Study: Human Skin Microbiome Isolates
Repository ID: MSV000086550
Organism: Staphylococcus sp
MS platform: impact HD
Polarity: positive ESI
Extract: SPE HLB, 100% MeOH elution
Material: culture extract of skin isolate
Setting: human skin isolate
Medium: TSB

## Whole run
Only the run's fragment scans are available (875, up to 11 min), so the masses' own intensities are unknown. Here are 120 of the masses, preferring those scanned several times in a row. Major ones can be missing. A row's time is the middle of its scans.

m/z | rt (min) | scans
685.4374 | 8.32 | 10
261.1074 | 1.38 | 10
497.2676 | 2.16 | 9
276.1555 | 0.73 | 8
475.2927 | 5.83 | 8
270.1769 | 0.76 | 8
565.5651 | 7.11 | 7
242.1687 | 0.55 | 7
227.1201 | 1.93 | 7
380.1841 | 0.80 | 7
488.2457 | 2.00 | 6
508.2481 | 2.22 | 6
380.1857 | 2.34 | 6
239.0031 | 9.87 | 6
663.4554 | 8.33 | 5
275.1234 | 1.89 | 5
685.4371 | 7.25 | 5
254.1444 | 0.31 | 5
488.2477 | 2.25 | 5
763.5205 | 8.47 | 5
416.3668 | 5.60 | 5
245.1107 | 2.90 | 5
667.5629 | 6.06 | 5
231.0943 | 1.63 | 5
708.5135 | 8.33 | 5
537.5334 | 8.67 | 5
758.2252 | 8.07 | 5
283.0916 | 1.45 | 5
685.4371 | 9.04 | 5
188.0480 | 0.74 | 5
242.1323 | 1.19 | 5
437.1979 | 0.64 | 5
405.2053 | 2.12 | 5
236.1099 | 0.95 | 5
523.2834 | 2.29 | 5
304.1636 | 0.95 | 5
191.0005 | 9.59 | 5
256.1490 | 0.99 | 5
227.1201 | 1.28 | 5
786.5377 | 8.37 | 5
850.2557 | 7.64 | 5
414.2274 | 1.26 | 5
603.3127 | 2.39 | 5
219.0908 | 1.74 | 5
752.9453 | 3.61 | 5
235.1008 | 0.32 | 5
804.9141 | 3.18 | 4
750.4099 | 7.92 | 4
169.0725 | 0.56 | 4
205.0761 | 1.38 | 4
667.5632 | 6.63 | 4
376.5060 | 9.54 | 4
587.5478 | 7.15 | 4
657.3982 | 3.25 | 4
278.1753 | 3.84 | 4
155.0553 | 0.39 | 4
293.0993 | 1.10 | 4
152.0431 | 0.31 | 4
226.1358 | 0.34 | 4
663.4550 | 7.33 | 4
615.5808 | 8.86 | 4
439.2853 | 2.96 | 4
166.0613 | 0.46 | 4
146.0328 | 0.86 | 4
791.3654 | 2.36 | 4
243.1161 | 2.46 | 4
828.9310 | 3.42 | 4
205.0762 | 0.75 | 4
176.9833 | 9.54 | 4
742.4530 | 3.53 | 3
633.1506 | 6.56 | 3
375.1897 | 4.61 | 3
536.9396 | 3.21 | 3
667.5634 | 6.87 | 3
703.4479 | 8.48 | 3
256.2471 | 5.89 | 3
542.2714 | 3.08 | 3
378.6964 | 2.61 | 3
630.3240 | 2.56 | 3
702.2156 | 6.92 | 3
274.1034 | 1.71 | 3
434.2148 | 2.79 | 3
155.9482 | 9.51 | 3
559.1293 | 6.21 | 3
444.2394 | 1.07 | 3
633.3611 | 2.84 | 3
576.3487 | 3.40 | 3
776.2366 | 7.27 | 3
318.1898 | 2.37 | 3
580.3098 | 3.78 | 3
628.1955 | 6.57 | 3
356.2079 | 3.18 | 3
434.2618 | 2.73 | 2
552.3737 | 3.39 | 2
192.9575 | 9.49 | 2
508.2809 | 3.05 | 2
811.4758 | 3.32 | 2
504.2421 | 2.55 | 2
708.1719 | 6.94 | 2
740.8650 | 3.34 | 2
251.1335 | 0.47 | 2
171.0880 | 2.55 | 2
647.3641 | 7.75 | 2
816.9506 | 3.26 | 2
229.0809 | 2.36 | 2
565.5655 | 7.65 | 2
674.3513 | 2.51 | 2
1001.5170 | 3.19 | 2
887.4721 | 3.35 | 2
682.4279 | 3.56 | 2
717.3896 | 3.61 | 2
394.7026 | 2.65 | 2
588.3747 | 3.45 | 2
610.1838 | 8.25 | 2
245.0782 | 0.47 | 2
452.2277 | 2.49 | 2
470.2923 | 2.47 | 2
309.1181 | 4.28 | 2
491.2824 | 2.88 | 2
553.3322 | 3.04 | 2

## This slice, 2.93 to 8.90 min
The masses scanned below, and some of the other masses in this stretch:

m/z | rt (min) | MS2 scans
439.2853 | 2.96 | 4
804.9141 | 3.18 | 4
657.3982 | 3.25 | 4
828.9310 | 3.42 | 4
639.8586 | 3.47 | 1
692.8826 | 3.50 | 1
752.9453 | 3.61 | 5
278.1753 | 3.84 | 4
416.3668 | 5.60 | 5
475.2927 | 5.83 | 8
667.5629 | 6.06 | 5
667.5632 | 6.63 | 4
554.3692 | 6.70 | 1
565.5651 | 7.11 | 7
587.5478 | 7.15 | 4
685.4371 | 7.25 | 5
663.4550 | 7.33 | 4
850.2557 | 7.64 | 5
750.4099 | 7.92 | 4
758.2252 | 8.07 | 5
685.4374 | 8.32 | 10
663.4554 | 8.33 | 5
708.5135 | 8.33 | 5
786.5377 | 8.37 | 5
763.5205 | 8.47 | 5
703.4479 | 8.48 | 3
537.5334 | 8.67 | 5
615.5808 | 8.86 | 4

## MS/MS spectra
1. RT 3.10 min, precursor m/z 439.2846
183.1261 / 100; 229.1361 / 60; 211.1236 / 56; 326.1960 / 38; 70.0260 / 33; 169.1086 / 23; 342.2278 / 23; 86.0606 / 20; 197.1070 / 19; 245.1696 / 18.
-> Fragments with one fitting formula: 169.1086 C7H13N4O+, 86.0606 C4H8NO+. No formula scored well. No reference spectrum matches.

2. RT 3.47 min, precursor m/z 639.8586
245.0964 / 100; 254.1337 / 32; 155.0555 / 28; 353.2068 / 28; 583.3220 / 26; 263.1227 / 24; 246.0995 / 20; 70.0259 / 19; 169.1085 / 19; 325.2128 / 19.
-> Fragments with one fitting formula: 169.1085 C7H13N4O+. No formula scored well. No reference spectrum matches.

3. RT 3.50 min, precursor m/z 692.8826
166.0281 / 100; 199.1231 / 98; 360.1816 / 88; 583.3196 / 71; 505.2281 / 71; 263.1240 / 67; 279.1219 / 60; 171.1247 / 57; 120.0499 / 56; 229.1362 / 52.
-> No formula scored well. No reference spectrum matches.

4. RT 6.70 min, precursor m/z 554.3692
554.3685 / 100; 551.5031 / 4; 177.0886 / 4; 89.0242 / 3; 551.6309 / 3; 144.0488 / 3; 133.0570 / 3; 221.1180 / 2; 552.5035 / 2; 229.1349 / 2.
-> No formula scored well. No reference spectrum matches.

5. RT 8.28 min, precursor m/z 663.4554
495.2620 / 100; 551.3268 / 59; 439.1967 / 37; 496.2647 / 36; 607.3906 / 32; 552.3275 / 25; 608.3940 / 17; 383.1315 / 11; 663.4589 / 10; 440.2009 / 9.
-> Composition C42H64O4P+; not identified further. This scan alone may not settle the call.

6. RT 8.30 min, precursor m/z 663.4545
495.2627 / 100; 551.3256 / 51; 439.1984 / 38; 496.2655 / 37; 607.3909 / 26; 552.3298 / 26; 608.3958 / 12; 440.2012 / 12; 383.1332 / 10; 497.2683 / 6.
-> Composition C42H64O4P+; not identified further. This scan alone may not settle the call.

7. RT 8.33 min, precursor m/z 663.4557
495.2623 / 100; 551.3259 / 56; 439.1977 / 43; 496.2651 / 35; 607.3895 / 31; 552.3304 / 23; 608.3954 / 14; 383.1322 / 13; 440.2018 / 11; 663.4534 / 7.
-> Composition C42H64O4P+; not identified further. This scan alone may not settle the call.

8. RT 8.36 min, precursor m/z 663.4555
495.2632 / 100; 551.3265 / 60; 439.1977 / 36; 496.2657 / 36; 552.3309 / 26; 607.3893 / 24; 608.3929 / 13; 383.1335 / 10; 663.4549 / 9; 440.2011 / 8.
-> Composition C42H64O4P+; not identified further. This scan alone may not settle the call.

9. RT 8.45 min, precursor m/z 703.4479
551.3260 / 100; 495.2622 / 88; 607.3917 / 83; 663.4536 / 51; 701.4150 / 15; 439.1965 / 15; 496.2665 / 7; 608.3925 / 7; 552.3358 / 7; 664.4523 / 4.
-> Best ion formula, uncertain: C42H65NaO5P+. Estimated probability 0.87.
Peaks:
- m/z 495.2622 C28H41NaO4P+
- m/z 551.3260 C32H49NaO4P+
- m/z 607.3917 C38H56O4P+

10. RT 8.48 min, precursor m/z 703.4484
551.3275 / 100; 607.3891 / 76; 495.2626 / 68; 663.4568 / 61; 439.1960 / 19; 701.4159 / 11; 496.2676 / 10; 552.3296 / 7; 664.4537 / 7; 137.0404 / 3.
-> Best ion formula, uncertain: C42H65NaO5P+. Estimated probability 0.87.
Peaks:
- m/z 495.2626 C28H41NaO4P+

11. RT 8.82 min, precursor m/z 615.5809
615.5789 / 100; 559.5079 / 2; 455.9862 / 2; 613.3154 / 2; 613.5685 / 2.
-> Likely inorganic or metal-containing ion. Estimated probability 0.65.

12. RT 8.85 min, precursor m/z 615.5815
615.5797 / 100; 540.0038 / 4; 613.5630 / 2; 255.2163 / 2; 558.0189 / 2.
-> Best ion formula, uncertain: C38H76N2NaO2+. This scan alone may not settle the call.

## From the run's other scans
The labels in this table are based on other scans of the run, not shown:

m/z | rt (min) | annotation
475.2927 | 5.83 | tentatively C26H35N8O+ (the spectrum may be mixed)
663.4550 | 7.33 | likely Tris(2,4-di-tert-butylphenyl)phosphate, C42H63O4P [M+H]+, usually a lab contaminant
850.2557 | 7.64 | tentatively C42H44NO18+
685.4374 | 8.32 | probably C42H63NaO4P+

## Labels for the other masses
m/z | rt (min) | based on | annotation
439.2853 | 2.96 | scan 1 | unknown
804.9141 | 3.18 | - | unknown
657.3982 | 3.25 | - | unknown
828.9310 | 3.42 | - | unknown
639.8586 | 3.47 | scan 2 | unknown
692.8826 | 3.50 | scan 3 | unknown
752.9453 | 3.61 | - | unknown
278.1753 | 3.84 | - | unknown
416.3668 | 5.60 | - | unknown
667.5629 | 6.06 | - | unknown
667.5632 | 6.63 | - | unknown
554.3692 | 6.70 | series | probably a PEG-type polymer or detergent, one of a series 44.026 Da apart in neutral mass
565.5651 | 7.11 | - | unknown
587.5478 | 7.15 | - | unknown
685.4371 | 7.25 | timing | probably [M+Na]+ of the molecule that gives 663.4550 (likely Tris(2,4-di-tert-butylphenyl)phosphate), usually a lab contaminant
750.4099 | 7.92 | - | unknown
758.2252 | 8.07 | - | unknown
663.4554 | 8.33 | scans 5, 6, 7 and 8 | probably C42H64O4P+
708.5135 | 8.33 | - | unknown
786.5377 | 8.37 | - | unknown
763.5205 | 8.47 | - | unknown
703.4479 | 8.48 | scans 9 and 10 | tentatively C42H65NaO5P+
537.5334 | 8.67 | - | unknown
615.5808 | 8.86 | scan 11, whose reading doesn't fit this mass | unknown

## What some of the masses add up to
- At 7.33 min, 2 masses probably come from one molecule, likely Tris(2,4-di-tert-butylphenyl)phosphate (C42H63O4P), usually a lab contaminant: 663.4550 [M+H]+ and 685.4371 [M+Na]+.